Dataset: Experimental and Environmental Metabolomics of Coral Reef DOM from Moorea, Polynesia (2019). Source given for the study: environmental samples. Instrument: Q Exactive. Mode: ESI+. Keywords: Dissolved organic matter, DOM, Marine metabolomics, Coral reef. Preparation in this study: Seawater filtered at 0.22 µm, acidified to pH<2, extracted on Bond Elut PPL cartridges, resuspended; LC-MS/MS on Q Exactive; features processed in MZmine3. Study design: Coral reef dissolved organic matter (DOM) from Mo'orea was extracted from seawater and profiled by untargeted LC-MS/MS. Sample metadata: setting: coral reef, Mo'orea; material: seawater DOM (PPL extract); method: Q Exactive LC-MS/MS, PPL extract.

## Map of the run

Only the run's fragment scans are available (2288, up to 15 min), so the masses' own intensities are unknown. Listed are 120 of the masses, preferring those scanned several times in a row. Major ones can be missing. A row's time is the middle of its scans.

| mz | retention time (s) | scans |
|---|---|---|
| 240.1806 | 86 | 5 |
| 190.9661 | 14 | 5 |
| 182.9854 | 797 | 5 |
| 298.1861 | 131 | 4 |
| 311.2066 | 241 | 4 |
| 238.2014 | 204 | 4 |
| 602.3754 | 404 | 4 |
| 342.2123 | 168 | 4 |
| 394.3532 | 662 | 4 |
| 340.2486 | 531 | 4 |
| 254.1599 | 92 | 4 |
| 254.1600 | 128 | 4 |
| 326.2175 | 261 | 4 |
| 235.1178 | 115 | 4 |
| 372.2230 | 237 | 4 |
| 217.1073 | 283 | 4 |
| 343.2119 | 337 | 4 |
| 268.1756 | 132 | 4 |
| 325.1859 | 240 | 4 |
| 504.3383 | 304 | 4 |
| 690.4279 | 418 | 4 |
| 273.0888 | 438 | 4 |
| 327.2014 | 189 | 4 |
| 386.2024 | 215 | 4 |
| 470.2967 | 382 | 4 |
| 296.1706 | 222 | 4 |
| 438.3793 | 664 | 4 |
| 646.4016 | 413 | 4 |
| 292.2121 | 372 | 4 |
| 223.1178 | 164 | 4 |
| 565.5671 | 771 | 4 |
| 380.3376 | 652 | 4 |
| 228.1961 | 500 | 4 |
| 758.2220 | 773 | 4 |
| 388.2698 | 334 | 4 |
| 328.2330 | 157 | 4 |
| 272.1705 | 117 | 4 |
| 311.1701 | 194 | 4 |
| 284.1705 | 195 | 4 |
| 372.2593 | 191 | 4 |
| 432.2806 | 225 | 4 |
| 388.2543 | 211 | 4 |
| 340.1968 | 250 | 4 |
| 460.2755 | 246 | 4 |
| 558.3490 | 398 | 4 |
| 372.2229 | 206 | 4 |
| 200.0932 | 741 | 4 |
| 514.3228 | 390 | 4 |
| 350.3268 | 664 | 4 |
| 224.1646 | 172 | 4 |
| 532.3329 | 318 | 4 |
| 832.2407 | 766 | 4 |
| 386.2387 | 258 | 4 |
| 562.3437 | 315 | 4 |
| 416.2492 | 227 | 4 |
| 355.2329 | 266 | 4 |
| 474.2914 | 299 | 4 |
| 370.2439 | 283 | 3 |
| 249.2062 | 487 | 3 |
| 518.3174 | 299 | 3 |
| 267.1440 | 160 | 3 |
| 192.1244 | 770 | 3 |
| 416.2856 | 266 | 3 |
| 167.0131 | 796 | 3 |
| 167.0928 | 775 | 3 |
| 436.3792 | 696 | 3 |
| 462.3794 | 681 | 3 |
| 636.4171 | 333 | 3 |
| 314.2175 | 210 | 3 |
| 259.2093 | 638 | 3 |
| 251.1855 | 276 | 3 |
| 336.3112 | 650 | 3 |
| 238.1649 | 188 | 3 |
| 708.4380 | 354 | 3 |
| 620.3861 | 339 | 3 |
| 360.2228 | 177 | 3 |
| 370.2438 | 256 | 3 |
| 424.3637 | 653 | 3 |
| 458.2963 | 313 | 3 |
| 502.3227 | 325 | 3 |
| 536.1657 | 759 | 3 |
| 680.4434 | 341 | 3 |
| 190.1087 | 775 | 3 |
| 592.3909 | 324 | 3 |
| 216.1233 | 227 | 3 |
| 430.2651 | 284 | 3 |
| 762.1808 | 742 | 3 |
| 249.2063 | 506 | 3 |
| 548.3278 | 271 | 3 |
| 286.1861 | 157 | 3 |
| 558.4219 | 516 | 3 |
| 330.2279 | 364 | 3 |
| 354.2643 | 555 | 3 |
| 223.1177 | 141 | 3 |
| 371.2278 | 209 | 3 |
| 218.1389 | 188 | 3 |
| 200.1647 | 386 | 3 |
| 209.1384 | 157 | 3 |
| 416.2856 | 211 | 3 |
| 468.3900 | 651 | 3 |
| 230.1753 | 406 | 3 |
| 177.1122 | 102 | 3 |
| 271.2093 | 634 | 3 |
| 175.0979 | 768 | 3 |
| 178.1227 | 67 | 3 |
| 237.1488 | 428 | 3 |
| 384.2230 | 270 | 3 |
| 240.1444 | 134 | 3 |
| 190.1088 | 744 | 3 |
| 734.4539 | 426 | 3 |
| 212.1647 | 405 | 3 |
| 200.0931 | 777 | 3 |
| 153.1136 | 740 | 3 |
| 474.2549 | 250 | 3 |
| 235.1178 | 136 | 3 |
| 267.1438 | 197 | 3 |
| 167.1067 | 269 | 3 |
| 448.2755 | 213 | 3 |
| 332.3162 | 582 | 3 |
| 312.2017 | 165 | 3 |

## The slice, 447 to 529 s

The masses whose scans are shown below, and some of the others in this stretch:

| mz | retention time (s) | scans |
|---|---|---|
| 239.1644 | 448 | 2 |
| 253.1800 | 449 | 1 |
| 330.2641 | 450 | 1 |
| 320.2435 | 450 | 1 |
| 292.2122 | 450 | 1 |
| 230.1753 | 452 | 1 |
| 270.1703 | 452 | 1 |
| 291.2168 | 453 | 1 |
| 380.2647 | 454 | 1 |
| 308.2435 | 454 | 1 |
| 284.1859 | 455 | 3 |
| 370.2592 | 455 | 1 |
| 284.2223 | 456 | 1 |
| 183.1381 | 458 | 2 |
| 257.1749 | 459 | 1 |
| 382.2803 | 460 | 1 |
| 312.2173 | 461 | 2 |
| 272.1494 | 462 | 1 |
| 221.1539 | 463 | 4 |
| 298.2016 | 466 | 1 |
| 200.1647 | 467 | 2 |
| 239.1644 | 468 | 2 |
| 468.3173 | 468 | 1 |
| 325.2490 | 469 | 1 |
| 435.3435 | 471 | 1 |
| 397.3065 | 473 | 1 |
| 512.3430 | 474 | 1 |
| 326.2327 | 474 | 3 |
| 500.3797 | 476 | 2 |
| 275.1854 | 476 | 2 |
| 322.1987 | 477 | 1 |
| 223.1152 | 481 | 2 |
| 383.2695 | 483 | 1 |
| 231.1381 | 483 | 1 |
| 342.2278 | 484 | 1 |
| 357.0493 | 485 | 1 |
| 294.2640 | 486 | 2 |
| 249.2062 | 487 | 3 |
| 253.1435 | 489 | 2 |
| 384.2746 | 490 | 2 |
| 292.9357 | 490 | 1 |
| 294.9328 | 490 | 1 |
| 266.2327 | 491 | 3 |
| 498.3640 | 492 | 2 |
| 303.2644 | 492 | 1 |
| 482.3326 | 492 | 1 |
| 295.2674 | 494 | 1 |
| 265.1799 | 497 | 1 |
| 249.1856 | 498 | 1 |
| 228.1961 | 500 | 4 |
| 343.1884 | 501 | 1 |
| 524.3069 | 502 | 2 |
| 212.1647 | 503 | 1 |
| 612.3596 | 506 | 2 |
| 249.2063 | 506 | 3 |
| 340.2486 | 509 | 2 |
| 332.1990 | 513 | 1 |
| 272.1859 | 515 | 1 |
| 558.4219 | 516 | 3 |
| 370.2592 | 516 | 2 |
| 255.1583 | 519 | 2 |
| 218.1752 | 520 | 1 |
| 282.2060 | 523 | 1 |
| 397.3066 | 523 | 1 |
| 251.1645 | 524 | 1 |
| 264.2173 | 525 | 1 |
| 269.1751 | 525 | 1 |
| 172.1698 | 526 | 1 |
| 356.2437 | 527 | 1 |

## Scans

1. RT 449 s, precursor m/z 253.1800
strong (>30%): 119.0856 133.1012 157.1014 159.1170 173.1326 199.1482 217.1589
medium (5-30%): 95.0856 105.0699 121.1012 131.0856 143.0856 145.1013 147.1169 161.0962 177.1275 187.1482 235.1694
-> Composition C15H25O3+; not identified further. (p = 1.00).
Peak assignments:
  95.0856 C7H11+
  105.0699 C8H9+
  119.0856 C9H11+
  121.1012 C9H13+
  131.0856 C10H11+
  133.1012 C10H13+
  147.1169 C11H15+
  157.1014 C12H13+
  159.1170 C12H15+
  173.1326 C13H17+
  177.1275 C12H17O+ (C3H8O2 lost)
  187.1482 C14H19+
  199.1482 C15H19+ (3 H2O lost)
  217.1589 C15H21O+ (2 H2O lost)
  235.1694 C15H23O2+ (H2O lost)

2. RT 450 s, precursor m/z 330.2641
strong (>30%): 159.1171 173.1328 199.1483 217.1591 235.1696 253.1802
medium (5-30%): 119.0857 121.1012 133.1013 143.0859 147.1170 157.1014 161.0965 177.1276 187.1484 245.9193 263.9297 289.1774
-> Ion C18H36NO4+, likely [M+NH4]+ of C18H32O4; structure open. (p = 0.90).
Peak assignments:
  119.0857 C9H11+
  121.1012 C9H13+
  133.1013 C10H13+
  143.0859 C11H11+
  147.1170 C11H15+
  157.1014 C12H13+
  159.1171 C12H15+
  161.0965 C11H13O+
  173.1328 C13H17+
  177.1276 C12H17O+
  199.1483 C15H19+
  217.1591 C15H21O+
  235.1696 C15H23O2+
  253.1802 C15H25O3+

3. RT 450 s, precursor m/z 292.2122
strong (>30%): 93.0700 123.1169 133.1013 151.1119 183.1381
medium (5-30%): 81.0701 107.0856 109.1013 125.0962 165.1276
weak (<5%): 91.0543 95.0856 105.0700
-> Composition C14H30NO5+; not identified further. (p = 0.96).
Peak assignments:
  81.0701 C6H9+
  93.0700 C7H9+
  107.0856 C8H11+
  109.1013 C8H13+
  123.1169 C9H15+
  125.0962 C8H13O+
  133.1013 C10H13+
  151.1119 C10H15O+
  165.1276 C11H17O+
  183.1381 C11H19O2+

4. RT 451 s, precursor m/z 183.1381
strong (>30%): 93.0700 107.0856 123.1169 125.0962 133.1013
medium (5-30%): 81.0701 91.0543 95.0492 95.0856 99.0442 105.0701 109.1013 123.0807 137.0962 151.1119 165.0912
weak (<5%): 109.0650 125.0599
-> Composition C11H19O2+; not identified further. (p = 1.00).
Peak assignments:
  81.0701 C6H9+
  91.0543 C7H7+
  93.0700 C7H9+ (C4H10O2 lost)
  95.0492 C6H7O+ (C5H12O lost)
  95.0856 C7H11+ (C4H8O2 lost)
  99.0442 C5H7O2+ (C6H12 lost)
  105.0701 C8H9+
  107.0856 C8H11+ (C3H8O2 lost)
  109.0650 C7H9O+ (C4H10O lost)
  109.1013 C8H13+ (C3H6O2 lost)
  123.0807 C8H11O+ (C3H8O lost)
  123.1169 C9H15+ (C2H4O2 lost)
  125.0599 C7H9O2+ (C4H10 lost)
  125.0962 C8H13O+ (C3H6O lost)
  133.1013 C10H13+
  137.0962 C9H13O+ (C2H6O lost)
  151.1119 C10H15O+ (CH4O lost)

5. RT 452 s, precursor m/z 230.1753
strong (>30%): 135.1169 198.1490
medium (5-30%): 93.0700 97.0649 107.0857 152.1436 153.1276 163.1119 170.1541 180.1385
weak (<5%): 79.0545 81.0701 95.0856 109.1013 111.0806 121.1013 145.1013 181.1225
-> Ion C12H24NO3+, likely [M+H]+ of C12H23NO3; structure open. (p = 1.00). Likely class: Fatty Acyls.
Peak assignments:
  93.0700 C7H9+
  97.0649 C6H9O+
  107.0857 C8H11+
  135.1169 C10H15+
  152.1436 C10H18N+ (C2H6O3 lost)
  153.1276 C10H17O+ (C2H7NO2 lost)
  163.1119 C11H15O+
  170.1541 C10H20NO+ (C2H4O2 lost)
  180.1385 C11H18NO+
  198.1490 C11H20NO2+ (CH4O lost)

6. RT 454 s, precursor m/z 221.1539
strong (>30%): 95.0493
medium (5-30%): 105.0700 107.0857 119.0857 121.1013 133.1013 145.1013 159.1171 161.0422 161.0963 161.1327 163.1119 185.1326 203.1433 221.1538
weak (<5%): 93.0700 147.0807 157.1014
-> Composition C14H21O2+; not identified further. (p = 1.00).
Peak assignments:
  93.0700 C7H9+
  95.0493 C6H7O+
  105.0700 C8H9+
  107.0857 C8H11+
  119.0857 C9H11+
  121.1013 C9H13+
  133.1013 C10H13+ (C4H8O2 lost)
  145.1013 C11H13+ (C3H8O2 lost)
  147.0807 C10H11O+ (C4H10O lost)
  157.1014 C12H13+
  159.1171 C12H15+ (C2H6O2 lost)
  161.0963 C11H13O+ (C3H8O lost)
  161.1327 C12H17+ (C2H4O2 lost)
  163.1119 C11H15O+ (C3H6O lost)
  185.1326 C14H17+ (2 H2O lost)
  203.1433 C14H19O+ (H2O lost)
  221.1538 C14H21O2+ precursor

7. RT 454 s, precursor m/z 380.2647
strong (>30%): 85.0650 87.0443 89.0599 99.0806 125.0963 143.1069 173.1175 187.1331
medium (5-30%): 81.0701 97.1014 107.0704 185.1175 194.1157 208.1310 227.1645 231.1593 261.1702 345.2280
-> Ion C18H38NO7+, likely [M+NH4]+ of C18H34O7; structure open. (p = 0.96).
Peak assignments:
  81.0701 C6H9+
  85.0650 C5H9O+
  87.0443 C4H7O2+
  89.0599 C4H9O2+
  97.1014 C7H13+
  99.0806 C6H11O+
  107.0704 C4H11O3+
  125.0963 C8H13O+
  143.1069 C8H15O2+
  173.1175 C9H17O3+
  185.1175 C10H17O3+
  187.1331 C10H19O3+
  231.1593 C12H23O4+
  261.1702 C13H25O5+
  345.2280 C18H33O6+ (H2O + NH3 lost)

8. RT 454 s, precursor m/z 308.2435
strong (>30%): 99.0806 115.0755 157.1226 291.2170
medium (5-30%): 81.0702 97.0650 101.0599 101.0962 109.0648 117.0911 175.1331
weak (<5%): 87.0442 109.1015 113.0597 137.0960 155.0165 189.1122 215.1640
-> Ion C15H34NO5+, likely [M+NH4]+ of C15H30O5; structure open. (p = 0.90).
Peak assignments:
  81.0702 C6H9+
  97.0650 C6H9O+
  99.0806 C6H11O+
  101.0599 C5H9O2+
  101.0962 C6H13O+
  109.0648 C7H9O+
  115.0755 C6H11O2+
  117.0911 C6H13O2+
  157.1226 C9H17O2+
  175.1331 C9H19O3+
  291.2170 C15H31O5+ (NH3 lost)

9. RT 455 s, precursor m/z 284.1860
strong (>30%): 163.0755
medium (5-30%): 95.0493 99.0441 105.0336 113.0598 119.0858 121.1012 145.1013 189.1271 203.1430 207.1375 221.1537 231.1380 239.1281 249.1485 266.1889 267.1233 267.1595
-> Ion C15H26NO4+, likely [M+NH4]+ of C15H22O4; structure open. (p = 0.97).
Peak assignments:
  95.0493 C6H7O+
  99.0441 C5H7O2+
  105.0336 C7H5O+
  113.0598 C6H9O2+
  119.0858 C9H11+
  121.1012 C9H13+
  145.1013 C11H13+
  189.1271 C13H17O+
  203.1430 C14H19O+
  207.1375 C13H19O2+ (C2H7NO2 lost)
  221.1537 C14H21O2+ (CH5NO2 lost)
  231.1380 C15H19O2+ (2 H2O + NH3 lost)
  239.1281 C13H19O4+ (C2H7N lost)
  249.1485 C15H21O3+ (H2O + NH3 lost)
  267.1595 C15H23O4+ (NH3 lost)

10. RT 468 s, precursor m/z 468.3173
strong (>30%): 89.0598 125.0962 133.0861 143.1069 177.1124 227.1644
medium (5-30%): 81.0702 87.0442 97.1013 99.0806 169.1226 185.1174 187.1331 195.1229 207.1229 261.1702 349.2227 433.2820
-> Best ion formula, uncertain: C22H46NO9+. (p = 0.60).
Peak assignments:
  81.0702 C6H9+
  87.0442 C4H7O2+
  89.0598 C4H9O2+
  97.1013 C7H13+
  99.0806 C6H11O+
  125.0962 C8H13O+
  133.0861 C6H13O3+
  143.1069 C8H15O2+
  169.1226 C10H17O2+
  177.1124 C8H17O4+
  185.1174 C10H17O3+
  187.1331 C10H19O3+
  195.1229 C8H19O5+
  207.1229 C9H19O5+
  227.1644 C13H23O3+
  261.1702 C13H25O5+
  349.2227 C17H33O7+

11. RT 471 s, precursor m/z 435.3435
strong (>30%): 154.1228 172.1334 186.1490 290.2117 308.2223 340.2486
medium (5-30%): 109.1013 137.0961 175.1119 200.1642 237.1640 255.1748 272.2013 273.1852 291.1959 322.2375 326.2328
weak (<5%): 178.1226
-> Small ions: 172.1334 C9H18NO2+, 154.1228 C9H16NO+, 137.0961 C9H13O+, 109.1013 C8H13+.

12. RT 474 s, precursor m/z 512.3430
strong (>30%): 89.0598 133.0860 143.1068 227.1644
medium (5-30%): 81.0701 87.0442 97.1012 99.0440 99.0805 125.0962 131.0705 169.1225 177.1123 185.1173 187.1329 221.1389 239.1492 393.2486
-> Best ion formula, uncertain: C24H50NO10+. (p = 0.86).
Peak assignments:
  81.0701 C6H9+
  87.0442 C4H7O2+
  89.0598 C4H9O2+
  97.1012 C7H13+
  99.0440 C5H7O2+
  99.0805 C6H11O+
  125.0962 C8H13O+
  131.0705 C6H11O3+
  133.0860 C6H13O3+
  143.1068 C8H15O2+
  169.1225 C10H17O2+
  177.1123 C8H17O4+
  185.1173 C10H17O3+
  187.1329 C10H19O3+
  221.1389 C10H21O5+
  227.1644 C13H23O3+
  239.1492 C10H23O6+
  393.2486 C19H37O8+

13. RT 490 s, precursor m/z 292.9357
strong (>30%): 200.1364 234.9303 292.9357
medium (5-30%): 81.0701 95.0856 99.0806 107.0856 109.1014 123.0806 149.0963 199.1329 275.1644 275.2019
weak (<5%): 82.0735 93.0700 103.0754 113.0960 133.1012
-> Small ions: 81.0701 C6H9+.

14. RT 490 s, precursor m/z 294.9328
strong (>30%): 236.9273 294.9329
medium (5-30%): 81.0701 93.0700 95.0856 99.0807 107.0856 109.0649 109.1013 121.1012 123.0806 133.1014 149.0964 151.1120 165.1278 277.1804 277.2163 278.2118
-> Small ions: 93.0700 C7H9+, 81.0701 C6H9+.

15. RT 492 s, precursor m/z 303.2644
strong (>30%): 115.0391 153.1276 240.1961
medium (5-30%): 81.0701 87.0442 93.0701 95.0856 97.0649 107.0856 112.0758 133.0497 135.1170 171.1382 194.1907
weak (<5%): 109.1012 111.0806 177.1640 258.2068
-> Best ion formula, uncertain: C16H35N2O3+. Another ion of the same compound would help confirm this. (p = 0.86).
Peak assignments:
  81.0701 C6H9+
  87.0442 C4H7O2+
  93.0701 C7H9+
  95.0856 C7H11+
  97.0649 C6H9O+
  107.0856 C8H11+
  109.1012 C8H13+
  112.0758 C6H10NO+
  115.0391 C5H7O3+
  135.1170 C10H15+
  153.1276 C10H17O+
  171.1382 C10H19O2+
  177.1640 C13H21+
  194.1907 C13H24N+
  240.1961 C14H26NO2+
  258.2068 C14H28NO3+ (C2H7N lost)

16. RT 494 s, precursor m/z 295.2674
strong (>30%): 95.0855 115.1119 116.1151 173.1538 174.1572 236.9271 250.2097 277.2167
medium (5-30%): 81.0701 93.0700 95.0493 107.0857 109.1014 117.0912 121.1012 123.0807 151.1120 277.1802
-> Ion C15H36NO4+, likely [M+NH4]+ of C15H32O4; structure open. The selected precursor is its M+1 isotope peak. (p = 0.80)

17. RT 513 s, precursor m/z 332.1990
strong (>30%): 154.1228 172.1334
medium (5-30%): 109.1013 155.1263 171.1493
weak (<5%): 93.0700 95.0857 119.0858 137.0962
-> Small ions: 172.1334 C9H18NO2+, 171.1493 C9H19N2O+, 154.1228 C9H16NO+, 109.1013 C8H13+. Tentative formulas, best first: C17H31ClNO3+, score 0.12.

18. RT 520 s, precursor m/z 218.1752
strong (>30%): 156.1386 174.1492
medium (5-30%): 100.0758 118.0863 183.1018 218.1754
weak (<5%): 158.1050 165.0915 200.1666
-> Composition C11H24NO3+; not identified further. (p = 1.00).
Peak assignments:
  100.0758 C5H10NO+
  118.0863 C5H12NO2+
  156.1386 C9H18NO+ (C2H6O2 lost)
  174.1492 C9H20NO2+ (C2H4O lost)
  218.1754 C11H24NO3+ precursor

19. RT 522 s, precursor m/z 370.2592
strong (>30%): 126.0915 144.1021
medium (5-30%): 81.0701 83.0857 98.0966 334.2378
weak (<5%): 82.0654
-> Composition C20H36NO5+; not identified further. (p = 0.97).
Peak assignments:
  81.0701 C6H9+
  83.0857 C6H11+
  98.0966 C6H12N+
  126.0915 C7H12NO+
  144.1021 C7H14NO2+
  334.2378 C20H32NO3+ (2 H2O lost)

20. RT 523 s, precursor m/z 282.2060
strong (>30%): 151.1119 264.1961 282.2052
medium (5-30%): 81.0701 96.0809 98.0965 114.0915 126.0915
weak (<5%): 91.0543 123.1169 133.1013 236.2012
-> Composition C16H28NO3+; not identified further. (p = 1.00).
Peak assignments:
  81.0701 C6H9+
  96.0809 C6H10N+
  98.0965 C6H12N+
  114.0915 C6H12NO+
  126.0915 C7H12NO+
  133.1013 C10H13+
  151.1119 C10H15O+
  236.2012 C15H26NO+ (CH2O2 lost)
  264.1961 C16H26NO2+ (H2O lost)
  282.2052 C16H28NO3+ precursor

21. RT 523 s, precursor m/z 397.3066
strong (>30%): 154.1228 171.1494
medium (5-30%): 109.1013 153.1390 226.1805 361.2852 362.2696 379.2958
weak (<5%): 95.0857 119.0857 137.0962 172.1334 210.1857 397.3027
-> Ion C22H41N2O4+, likely [M+H]+ of C22H40N2O4; structure open. (p = 0.85). Likely class: Fatty Acyls.
Peak assignments:
  109.1013 C8H13+
  153.1390 C9H17N2+
  154.1228 C9H16NO+
  171.1494 C9H19N2O+
  226.1805 C13H24NO2+
  361.2852 C22H37N2O2+ (2 H2O lost)
  362.2696 C22H36NO3+ (H2O + NH3 lost)
  379.2958 C22H39N2O3+ (H2O lost)
  397.3027 C22H41N2O4+ precursor
Structure candidates for C22H40N2O4 [M+H]+, most likely first:
  NC(=O)CC1(CNC(=O)CCCCCCCCCCCC(=O)O)CCCCC1 (in silico) 0.11
  none of these 0.89

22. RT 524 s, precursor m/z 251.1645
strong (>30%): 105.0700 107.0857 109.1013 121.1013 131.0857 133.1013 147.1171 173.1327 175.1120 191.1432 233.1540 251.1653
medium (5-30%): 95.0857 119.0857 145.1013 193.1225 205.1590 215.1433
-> Level 3: related to the [M+H]+ ion of parthenolide, C=C1C(=O)OC2C1CCC(C)=CCCC1(C)OC21, with +H2 (+2.0157 Da). Formula C15H22O3, [M+H]+. The formula is firmer than the structure.
Peak assignments:
  95.0857 C7H11+
  105.0700 C8H9+
  107.0857 C8H11+
  109.1013 C8H13+
  119.0857 C9H11+
  121.1013 C9H13+
  131.0857 C10H11+
  133.1013 C10H13+
  145.1013 C11H13+
  147.1171 C11H15+
  173.1327 C13H17+ (C2H6O3 lost)
  175.1120 C12H15O+ (C3H8O2 lost)
  191.1432 C13H19O+ (C2H4O2 lost)
  193.1225 C12H17O2+ (C3H6O lost)
  205.1590 C14H21O+ (CH2O2 lost)
  215.1433 C15H19O+ (2 H2O lost)
  233.1540 C15H21O2+ (H2O lost)
  251.1653 C15H23O3+ precursor

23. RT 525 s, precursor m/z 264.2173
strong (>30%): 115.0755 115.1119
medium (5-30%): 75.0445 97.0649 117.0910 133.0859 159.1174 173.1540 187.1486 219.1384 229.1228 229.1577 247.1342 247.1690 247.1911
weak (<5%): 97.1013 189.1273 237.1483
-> Ion C13H30NO4+, likely [M+NH4]+ of C13H26O4; structure open. (p = 0.94).
Peak assignments:
  75.0445 C3H7O2+
  97.0649 C6H9O+
  97.1013 C7H13+
  115.0755 C6H11O2+
  115.1119 C7H15O+
  117.0910 C6H13O2+
  133.0859 C6H13O3+
  173.1540 C10H21O2+ (C3H9NO2 lost)
  247.1911 C13H27O4+ (NH3 lost)

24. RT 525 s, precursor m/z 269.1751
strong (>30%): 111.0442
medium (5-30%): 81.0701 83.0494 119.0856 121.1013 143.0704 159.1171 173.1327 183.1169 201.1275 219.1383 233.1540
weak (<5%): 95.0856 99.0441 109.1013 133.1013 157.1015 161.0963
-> Ion C15H25O4+, likely [M+H]+ of C15H24O4; structure open. (p = 0.75).
Peak assignments:
  81.0701 C6H9+
  83.0494 C5H7O+
  95.0856 C7H11+
  99.0441 C5H7O2+
  109.1013 C8H13+
  111.0442 C6H7O2+
  119.0856 C9H11+
  121.1013 C9H13+
  133.1013 C10H13+
  143.0704 C7H11O3+
  157.1015 C12H13+
  159.1171 C12H15+
  173.1327 C13H17+
  183.1169 C14H15+
  201.1275 C14H17O+
  219.1383 C14H19O2+
  233.1540 C15H21O2+ (2 H2O lost)

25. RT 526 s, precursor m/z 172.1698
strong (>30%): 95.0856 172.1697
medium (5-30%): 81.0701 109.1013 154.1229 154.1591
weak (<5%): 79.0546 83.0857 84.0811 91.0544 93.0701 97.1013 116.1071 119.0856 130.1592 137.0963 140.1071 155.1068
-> Ion C10H22NO+, likely [M+H]+ of C10H21NO; structure open. (p = 0.91).
Peak assignments:
  79.0546 C6H7+
  81.0701 C6H9+
  83.0857 C6H11+ (C4H11NO lost)
  84.0811 C5H10N+ (C5H12O lost)
  95.0856 C7H11+
  97.1013 C7H13+ (C3H9NO lost)
  109.1013 C8H13+
  116.1071 C6H14NO+ (C4H8 lost)
  130.1592 C8H20N+ (C2H2O lost)
  154.1591 C10H20N+ (H2O lost)
  172.1697 C10H22NO+ precursor

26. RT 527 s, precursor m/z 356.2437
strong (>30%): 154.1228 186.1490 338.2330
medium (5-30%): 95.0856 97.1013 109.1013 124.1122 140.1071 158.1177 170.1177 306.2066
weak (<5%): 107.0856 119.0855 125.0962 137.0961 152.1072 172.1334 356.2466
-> Ion C19H34NO5+, likely [M+H]+ of C19H33NO5; structure open. (p = 0.85).
Peak assignments:
  95.0856 C7H11+
  97.1013 C7H13+
  109.1013 C8H13+
  124.1122 C8H14N+
  125.0962 C8H13O+
  140.1071 C8H14NO+
  154.1228 C9H16NO+
  158.1177 C8H16NO2+
  170.1177 C9H16NO2+
  172.1334 C9H18NO2+
  186.1490 C10H20NO2+
  306.2066 C18H28NO3+
  338.2330 C19H32NO4+ (H2O lost)
  356.2466 C19H34NO5+ precursor

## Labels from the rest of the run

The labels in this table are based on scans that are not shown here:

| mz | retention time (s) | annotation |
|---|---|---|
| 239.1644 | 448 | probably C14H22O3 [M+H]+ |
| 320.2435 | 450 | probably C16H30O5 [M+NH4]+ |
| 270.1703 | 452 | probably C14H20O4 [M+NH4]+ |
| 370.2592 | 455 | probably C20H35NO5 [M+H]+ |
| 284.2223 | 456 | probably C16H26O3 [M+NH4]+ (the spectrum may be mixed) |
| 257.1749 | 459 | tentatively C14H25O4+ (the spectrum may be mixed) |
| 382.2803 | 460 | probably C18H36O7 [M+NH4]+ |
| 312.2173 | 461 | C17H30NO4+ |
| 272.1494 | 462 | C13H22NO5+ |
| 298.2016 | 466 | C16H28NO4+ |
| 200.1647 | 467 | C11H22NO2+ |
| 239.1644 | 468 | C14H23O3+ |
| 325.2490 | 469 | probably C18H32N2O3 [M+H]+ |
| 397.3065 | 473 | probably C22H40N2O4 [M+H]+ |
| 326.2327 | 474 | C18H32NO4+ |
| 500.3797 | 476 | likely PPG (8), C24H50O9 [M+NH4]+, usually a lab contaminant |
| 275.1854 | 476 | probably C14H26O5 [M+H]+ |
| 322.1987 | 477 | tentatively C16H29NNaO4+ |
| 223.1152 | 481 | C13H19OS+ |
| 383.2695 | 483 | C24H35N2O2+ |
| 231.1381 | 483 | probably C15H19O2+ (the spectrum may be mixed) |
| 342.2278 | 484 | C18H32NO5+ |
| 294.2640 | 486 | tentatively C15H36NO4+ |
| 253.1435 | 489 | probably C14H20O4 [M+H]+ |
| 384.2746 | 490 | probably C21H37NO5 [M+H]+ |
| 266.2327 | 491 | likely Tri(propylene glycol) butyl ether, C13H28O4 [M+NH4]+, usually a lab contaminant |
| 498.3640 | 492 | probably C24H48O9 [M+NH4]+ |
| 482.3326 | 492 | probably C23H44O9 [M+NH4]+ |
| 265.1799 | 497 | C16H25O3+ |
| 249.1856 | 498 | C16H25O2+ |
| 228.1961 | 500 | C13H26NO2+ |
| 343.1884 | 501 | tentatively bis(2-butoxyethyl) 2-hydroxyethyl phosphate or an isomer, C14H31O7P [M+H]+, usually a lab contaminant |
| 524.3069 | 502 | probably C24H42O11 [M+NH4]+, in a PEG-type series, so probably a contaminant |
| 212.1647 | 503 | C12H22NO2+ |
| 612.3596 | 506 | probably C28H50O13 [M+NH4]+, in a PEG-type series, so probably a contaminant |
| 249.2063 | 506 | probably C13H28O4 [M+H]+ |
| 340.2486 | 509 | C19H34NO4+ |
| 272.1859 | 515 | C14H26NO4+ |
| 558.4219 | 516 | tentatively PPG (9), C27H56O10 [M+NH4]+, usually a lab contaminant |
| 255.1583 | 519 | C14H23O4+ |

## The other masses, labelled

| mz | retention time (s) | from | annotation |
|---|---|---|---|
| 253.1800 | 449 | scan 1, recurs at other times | C15H25O3+ (perhaps background, or a peak's tail) |
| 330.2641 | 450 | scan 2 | probably C18H32O4 [M+NH4]+ |
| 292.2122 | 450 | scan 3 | C14H30NO5+, in a PEG-type series, so probably a contaminant |
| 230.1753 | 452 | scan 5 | probably C12H23NO3 [M+H]+ |
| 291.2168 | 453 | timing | probably [M+H]+ of the molecule that gives 308.2435 (C15H30O5) |
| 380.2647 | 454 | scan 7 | probably C18H34O7 [M+NH4]+, in a PEG-type series, so probably a contaminant |
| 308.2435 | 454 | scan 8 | probably C15H30O5 [M+NH4]+ |
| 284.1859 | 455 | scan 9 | probably C15H22O4 [M+NH4]+ |
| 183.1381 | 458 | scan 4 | C11H19O2+ |
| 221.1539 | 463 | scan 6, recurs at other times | C14H21O2+ (perhaps background, or a peak's tail) |
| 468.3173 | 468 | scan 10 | tentatively C22H46NO9+, in a PEG-type series, so probably a contaminant |
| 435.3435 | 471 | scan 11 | no label |
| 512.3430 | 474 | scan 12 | tentatively C24H50NO10+, in a PEG-type series, so probably a contaminant |
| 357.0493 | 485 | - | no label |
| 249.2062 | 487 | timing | probably [M+H]+ of the molecule that gives 266.2327 (likely Tri(propylene glycol) butyl ether), usually a lab contaminant |
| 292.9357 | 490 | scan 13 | no label |
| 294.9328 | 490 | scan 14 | no label |
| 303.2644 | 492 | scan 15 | tentatively C16H35N2O3+ |
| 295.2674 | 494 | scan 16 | perhaps an isotope peak of C15H36NO4+ |
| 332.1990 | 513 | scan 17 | no label |
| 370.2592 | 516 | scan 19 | C20H36NO5+ |
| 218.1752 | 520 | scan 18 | C11H24NO3+ |
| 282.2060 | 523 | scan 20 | C16H28NO3+ |
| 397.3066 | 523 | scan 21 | probably C22H40N2O4 [M+H]+ |
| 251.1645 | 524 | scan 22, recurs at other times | probably C15H22O3 [M+H]+ (perhaps background, or a peak's tail) |
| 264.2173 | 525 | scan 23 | probably C13H26O4 [M+NH4]+ |
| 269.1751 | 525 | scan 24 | probably C15H24O4 [M+H]+ |
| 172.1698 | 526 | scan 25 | probably C10H21NO [M+H]+ |
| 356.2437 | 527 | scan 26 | probably C19H33NO5 [M+H]+ |

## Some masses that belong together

- At 454 s, 2 masses probably come from one molecule, C15H30O5: 308.2435 [M+NH4]+ and 291.2168 [M+H]+.
- At 491 s, 2 masses probably come from one molecule, likely Tri(propylene glycol) butyl ether (C13H28O4), usually a lab contaminant: 266.2327 [M+NH4]+ and 249.2062 [M+H]+.